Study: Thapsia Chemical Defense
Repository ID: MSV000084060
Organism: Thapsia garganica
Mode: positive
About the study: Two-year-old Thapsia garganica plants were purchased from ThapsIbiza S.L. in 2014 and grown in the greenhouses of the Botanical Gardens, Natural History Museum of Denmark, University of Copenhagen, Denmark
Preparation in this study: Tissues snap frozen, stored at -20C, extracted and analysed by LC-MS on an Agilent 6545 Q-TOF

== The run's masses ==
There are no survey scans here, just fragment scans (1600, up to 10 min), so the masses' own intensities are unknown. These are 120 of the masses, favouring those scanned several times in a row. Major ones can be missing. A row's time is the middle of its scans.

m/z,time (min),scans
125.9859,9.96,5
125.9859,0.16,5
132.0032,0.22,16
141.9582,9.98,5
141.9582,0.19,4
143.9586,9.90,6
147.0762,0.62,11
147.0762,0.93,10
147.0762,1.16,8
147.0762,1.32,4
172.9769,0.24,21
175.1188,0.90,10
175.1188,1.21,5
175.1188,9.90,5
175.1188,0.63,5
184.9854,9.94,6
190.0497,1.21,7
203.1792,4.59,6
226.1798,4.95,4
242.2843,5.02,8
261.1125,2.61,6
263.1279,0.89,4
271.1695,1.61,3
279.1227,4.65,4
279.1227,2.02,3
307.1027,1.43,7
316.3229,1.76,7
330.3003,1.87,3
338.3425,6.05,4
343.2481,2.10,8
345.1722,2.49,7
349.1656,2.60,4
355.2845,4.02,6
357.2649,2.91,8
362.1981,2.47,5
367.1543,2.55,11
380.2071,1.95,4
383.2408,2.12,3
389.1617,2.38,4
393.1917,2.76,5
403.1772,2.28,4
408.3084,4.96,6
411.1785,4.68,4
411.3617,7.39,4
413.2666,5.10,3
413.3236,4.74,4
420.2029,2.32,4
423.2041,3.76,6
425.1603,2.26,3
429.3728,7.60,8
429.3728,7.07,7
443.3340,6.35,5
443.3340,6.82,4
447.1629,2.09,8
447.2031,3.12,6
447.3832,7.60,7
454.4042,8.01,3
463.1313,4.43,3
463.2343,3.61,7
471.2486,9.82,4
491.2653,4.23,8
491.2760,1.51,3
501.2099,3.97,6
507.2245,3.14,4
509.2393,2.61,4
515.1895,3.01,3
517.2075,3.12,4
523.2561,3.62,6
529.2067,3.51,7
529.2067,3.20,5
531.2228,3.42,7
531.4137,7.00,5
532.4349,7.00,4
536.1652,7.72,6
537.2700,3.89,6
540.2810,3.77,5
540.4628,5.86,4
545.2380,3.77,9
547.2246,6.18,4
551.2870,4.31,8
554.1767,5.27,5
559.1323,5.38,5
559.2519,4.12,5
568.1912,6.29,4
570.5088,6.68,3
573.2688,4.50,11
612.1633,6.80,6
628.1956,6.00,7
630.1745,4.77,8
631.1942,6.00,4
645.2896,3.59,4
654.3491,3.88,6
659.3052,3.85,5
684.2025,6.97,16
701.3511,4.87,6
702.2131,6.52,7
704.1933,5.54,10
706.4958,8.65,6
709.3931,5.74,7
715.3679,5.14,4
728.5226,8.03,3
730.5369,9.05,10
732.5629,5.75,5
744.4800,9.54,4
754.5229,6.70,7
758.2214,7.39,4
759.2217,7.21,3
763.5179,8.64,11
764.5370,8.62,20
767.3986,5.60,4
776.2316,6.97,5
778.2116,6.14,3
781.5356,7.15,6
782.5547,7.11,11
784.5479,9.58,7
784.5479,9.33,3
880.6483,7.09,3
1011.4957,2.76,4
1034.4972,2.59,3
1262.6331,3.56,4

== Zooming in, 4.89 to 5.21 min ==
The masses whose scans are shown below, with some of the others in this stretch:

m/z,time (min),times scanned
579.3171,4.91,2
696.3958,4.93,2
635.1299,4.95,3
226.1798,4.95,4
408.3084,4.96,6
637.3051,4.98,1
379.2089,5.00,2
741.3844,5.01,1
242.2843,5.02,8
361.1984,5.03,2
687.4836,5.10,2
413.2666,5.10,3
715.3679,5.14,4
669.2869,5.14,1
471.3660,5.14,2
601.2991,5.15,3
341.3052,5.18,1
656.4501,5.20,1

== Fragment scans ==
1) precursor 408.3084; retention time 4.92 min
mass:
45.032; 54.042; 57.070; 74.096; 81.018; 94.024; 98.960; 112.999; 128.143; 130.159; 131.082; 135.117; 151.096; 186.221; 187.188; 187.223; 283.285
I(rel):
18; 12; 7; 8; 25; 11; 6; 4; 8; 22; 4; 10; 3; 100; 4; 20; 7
Small ions: 135.117 C10H15+, 130.159 C8H20N+, 128.143 C8H18N+, 74.096 C4H12N+, 57.070 C4H9+, 45.032 C2H5O+. Candidate ion formulas, none certain: C24H42NO4+, score 0.29. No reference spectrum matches.

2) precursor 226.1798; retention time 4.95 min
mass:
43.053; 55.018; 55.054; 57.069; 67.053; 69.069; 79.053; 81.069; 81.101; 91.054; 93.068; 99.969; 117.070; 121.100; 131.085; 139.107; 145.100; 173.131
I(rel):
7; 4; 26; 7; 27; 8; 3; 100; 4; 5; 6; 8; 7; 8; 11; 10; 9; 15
Tentative composition C13H24NO2+.
Fragment ions:
173.131 = C13H17+
145.100 = C11H13+
131.085 = C10H11+
121.100 = C9H13+
117.070 = C9H9+
91.054 = C7H7+
81.069 = C6H9+
69.069 = C5H9+
67.053 = C5H7+
57.069 = C4H9+
55.054 = C4H7+
55.018 = C3H3O+
43.053 = C3H7+

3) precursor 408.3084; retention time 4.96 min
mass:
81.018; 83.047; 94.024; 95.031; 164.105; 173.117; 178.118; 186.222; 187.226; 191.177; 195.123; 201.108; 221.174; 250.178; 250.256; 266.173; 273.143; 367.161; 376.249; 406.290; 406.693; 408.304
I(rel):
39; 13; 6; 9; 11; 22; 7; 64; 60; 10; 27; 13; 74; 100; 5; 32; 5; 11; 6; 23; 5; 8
Small ions: 173.117 C9H17O3+. Candidate ion formulas, none certain: C24H42NO4+, score 0.46. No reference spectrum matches.

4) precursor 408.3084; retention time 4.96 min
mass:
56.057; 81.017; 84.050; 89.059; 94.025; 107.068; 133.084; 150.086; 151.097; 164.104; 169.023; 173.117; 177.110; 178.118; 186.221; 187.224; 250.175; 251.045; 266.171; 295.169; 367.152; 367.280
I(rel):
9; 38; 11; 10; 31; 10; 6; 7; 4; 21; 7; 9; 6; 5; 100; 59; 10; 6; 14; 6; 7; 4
Small ions: 169.023 C6H5N2O4+, 89.059 C4H9O2+. No formula scored well. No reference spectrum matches.

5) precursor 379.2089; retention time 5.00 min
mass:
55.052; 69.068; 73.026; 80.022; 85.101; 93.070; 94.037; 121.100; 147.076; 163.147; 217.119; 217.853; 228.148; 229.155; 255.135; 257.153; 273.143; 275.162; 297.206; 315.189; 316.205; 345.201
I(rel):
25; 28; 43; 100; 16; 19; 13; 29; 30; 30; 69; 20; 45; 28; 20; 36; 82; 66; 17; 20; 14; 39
C19H32NaO6+; most likely C19H32O6 as [M+Na]+. No structure assigned. This scan alone may not settle the call.
Fragment ions:
297.206 = C17H29O4+
257.153 = C17H21O2+
229.155 = C14H22NaO+
228.148 = C14H21NaO+•
217.119 = C12H18NaO2+
163.147 = C12H19+
121.100 = C9H13+
93.070 = C7H9+
85.101 = C6H13+

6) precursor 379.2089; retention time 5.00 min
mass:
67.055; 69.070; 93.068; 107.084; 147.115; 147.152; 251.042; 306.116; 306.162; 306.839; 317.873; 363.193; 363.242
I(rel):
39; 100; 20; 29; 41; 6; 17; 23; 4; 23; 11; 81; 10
C19H32NaO6+; most likely C19H32O6 as [M+Na]+. No structure assigned. This scan alone may not settle the call.
Fragment ions:
147.115 = C11H15+
69.070 = C5H9+
67.055 = C5H7+

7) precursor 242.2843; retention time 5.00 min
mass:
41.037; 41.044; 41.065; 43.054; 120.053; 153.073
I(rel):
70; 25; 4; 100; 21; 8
Ion formula C16H36N+; adduct and structure open. This scan alone may not settle the call.

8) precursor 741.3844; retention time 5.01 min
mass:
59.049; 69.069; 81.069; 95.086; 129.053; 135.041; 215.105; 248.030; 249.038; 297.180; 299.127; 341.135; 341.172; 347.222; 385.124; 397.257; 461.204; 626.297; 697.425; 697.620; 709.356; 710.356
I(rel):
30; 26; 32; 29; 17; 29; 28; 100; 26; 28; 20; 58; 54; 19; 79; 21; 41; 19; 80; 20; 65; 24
Neutral losses: CH4O to 709.356. Small ions: 95.086 C7H11+, 81.069 C6H9+, 69.069 C5H9+, 59.049 C3H7O+. No formula scored well. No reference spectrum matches.

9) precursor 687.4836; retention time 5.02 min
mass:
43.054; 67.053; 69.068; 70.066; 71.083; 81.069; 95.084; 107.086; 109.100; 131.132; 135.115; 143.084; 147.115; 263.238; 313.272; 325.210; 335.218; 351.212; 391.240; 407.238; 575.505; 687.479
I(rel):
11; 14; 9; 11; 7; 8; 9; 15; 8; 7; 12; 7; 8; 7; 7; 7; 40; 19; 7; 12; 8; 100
Small ions: 107.086 C8H11+, 70.066 C4H8N+, 43.054 C3H7+. Often a marker: 70.066 (proline immonium); isomers are possible. No formula scored well. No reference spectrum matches.

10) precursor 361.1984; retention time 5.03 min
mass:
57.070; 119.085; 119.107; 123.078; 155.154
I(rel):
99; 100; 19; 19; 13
Tentative composition C19H30NaO5+.
Fragment ions:
123.078 = C6H12NaO+
119.107 = C6H15O2+
119.085 = C9H11+
57.070 = C4H9+

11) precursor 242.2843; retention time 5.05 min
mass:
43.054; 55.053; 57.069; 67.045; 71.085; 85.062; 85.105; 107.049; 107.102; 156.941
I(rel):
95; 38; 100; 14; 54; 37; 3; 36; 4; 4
Ion formula C16H36N+; adduct and structure open. Class: Organonitrogen compounds. This scan alone may not settle the call.
Fragment ions:
71.085 = C5H11+
57.069 = C4H9+
43.054 = C3H7+

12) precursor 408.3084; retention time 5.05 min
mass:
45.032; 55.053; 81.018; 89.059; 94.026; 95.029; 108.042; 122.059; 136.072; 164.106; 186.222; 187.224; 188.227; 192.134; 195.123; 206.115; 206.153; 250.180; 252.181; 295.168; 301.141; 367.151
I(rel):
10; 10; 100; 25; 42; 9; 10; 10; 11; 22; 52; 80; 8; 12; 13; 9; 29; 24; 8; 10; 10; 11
Small ions: 89.059 C4H9O2+, 55.053 C4H7+. Often a marker: 89.059 (polyethylene glycol unit); isomers are possible. No formula scored well. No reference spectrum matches.

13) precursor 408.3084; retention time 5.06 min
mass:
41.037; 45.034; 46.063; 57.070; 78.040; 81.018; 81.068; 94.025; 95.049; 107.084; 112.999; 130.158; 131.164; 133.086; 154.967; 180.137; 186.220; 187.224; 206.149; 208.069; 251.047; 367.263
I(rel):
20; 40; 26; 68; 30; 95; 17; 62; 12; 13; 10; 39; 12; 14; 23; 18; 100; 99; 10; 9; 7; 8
Tentative composition C24H42NO4+. Another ion of the same compound would help confirm this. Much of the strong signal is not assigned to this ion.

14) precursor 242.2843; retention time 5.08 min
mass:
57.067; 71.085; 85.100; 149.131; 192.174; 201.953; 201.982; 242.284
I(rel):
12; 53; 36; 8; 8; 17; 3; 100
Ion formula C16H36N+; adduct and structure open. This scan alone may not settle the call.

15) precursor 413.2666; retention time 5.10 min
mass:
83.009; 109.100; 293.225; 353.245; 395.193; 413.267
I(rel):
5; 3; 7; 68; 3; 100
Tentative composition C24H38NaO4+.
Chance of each structure for C24H38O4 [M+Na]+:
CC(=O)OC1CC2C(C)(C)CCCC2(C)C23CCC(C)(C2)C(OC(C)=O)CC13 0.35
something else 0.65
Fragment ions:
413.267 = precursor
83.009 = C2H4NaO2+

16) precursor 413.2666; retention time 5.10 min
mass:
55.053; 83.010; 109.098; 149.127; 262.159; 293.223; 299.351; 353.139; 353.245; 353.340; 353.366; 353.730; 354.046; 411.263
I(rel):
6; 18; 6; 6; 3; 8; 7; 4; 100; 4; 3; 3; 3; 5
Tentative composition C24H38NaO4+.
Chance of each structure for C24H38O4 [M+Na]+:
CC(=O)OC1CC2C(C)(C)CCCC2(C)C23CCC(C)(C2)C(OC(C)=O)CC13 0.12
something else 0.88
Fragment ions:
353.245 = C22H34NaO2+
83.010 = C2H4NaO2+
55.053 = C4H7+

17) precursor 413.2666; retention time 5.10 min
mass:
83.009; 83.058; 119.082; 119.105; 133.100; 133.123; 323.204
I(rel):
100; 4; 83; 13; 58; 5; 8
Tentative composition C24H38NaO4+.
Chance of each structure for C24H38O4 [M+Na]+:
[(4E,18E)-6,17-dioxocyclodocosa-4,18-dien-1-yl] acetate, CC(=O)OC1CCC=CC(=O)CCCCCCCCCCC(=O)C=CCCC1 0.14
something else 0.86
Fragment ions:
133.123 = C7H17O2+
133.100 = C10H13+
83.009 = C2H4NaO2+

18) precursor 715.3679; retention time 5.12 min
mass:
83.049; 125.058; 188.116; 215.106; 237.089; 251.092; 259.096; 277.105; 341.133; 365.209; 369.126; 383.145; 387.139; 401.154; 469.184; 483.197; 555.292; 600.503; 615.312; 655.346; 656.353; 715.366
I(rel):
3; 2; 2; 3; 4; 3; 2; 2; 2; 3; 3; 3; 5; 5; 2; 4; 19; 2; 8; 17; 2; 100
Tentative composition C37H56NaO12+.
Fragment ions:
715.366 = precursor
483.197 = C25H32NaO8+
469.184 = C24H30NaO8+
401.154 = C20H26NaO7+
387.139 = C19H24NaO7+
383.145 = C20H24NaO6+
259.096 = C15H15O4+
251.092 = C13H15O5+
215.106 = C14H15O2+
125.058 = C5H10NaO2+
83.049 = C5H7O+

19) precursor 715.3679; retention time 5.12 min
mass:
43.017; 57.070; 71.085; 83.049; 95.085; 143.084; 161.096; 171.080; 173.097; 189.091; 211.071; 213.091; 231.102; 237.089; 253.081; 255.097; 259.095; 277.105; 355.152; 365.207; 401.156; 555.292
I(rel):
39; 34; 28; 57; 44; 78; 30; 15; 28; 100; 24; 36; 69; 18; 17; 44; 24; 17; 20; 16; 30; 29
Tentative composition C37H56NaO12+. This scan alone may not settle the call.
Fragment ions:
365.207 = C22H30NaO3+
255.097 = C14H16NaO3+
237.089 = C14H14NaO2+
231.102 = C14H15O3+
213.091 = C14H13O2+
189.091 = C12H13O2+
171.080 = C12H11O+
161.096 = C11H13O+
143.084 = C11H11+
95.085 = C7H11+
83.049 = C5H7O+
71.085 = C5H11+
57.070 = C4H9+
43.017 = C2H3O+

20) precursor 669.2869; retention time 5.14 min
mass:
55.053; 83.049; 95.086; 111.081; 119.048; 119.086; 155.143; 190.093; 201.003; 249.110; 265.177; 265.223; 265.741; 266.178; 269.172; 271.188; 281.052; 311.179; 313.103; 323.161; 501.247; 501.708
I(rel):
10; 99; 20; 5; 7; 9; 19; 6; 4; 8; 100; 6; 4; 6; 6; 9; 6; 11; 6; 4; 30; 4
Small ions: 155.143 C10H19O+, 95.086 C7H11+, 55.053 C4H7+. No formula scored well. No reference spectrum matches.

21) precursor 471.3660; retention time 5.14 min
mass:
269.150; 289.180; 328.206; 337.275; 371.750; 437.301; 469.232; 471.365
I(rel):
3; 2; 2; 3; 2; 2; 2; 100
Tentative composition C27H51O6+.

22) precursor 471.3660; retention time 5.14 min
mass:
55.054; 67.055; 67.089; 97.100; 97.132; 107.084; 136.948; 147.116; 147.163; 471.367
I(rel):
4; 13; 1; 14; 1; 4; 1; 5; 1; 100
Small ions: 147.116 C11H15+, 107.084 C8H11+, 97.100 C7H13+, 55.054 C4H7+. No formula scored well. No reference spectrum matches.

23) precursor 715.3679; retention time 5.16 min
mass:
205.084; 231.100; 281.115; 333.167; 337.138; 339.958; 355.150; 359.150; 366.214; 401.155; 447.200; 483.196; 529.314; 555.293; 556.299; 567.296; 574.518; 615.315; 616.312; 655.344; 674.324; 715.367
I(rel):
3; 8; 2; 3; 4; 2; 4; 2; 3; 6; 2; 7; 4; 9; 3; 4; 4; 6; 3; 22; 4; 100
Tentative composition C37H56NaO12+.
Fragment ions:
715.367 = precursor
674.324 = C34H51NaO12+•
655.344 = C35H52NaO10+
483.196 = C25H32NaO8+
447.200 = C24H31O8+
401.155 = C20H26NaO7+
366.214 = C22H31NaO3+•
359.150 = C20H23O6+
205.084 = C10H14NaO3+

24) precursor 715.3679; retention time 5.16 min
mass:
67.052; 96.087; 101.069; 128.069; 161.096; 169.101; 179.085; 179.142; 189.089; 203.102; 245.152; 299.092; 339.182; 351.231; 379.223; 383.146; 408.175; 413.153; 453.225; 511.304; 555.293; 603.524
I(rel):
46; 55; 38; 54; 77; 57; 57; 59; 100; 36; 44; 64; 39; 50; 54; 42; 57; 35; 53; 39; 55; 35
Tentative composition C37H56NaO12+. This scan alone may not settle the call.
Fragment ions:
413.153 = C21H26NaO7+
379.223 = C23H32NaO3+
351.231 = C24H31O2+
299.092 = C17H15O5+
189.089 = C10H14NaO2+
179.142 = C12H19O+
179.085 = C14H11+
169.101 = C13H13+
161.096 = C11H13O+

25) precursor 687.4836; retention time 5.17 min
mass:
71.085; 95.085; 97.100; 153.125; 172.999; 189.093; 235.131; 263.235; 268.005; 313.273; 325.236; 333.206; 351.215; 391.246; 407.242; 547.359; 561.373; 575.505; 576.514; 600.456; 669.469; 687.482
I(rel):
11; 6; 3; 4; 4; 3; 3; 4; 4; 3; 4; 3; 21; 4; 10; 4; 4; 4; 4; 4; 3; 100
Tentative composition C41H67O8+.
Fragment ions:
687.482 = precursor
669.469 = C41H65O7+
547.359 = C32H51O7+
407.242 = C23H35O6+
391.246 = C23H35O5+
351.215 = C20H31O5+
333.206 = C20H29O4+
325.236 = C19H33O4+
313.273 = C19H37O3+
263.235 = C18H31O+
235.131 = C14H19O3+
95.085 = C7H11+
71.085 = C5H11+

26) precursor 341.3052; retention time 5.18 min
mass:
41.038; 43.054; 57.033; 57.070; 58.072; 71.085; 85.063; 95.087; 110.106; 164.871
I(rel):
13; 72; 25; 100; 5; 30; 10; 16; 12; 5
C21H41O3+; most likely C21H40O3 as [M+H]+. No structure assigned.
Chance of each structure for C21H40O3 [M+H]+:
Glycidyl stearate, CCCCCCCCCCCCCCCCCC(=O)OCC1CO1 0.33
oxiran-2-ylmethyl 16-methylheptadecanoate, CC(C)CCCCCCCCCCCCCCC(=O)OCC1CO1 0.04
oxiran-2-ylmethyl 2-octyldecanoate, CCCCCCCCC(CCCCCCCC)C(=O)OCC1CO1 0.04
something else 0.59
Fragment ions:
71.085 = C5H11+
57.070 = C4H9+
57.033 = C3H5O+
43.054 = C3H7+
41.038 = C3H5+

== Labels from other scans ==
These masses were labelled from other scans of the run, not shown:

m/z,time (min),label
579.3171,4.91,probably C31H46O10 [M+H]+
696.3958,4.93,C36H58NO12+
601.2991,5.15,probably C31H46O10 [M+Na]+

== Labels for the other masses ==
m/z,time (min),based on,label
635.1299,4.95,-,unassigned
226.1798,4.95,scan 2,tentatively C13H24NO2+
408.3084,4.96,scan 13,tentatively C24H42NO4+ (the spectrum may be mixed)
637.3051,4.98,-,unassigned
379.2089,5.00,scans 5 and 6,probably C19H32O6 [M+Na]+
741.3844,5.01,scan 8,unassigned
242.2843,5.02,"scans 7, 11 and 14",probably C16H36N+
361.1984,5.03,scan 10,tentatively C19H30NaO5+
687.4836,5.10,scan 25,tentatively C41H67O8+
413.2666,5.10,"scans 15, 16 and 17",tentatively C24H38NaO4+
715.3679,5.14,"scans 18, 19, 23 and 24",tentatively C37H56NaO12+
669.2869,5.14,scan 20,unassigned
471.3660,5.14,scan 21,tentatively C27H51O6+
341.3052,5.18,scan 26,probably C21H40O3 [M+H]+
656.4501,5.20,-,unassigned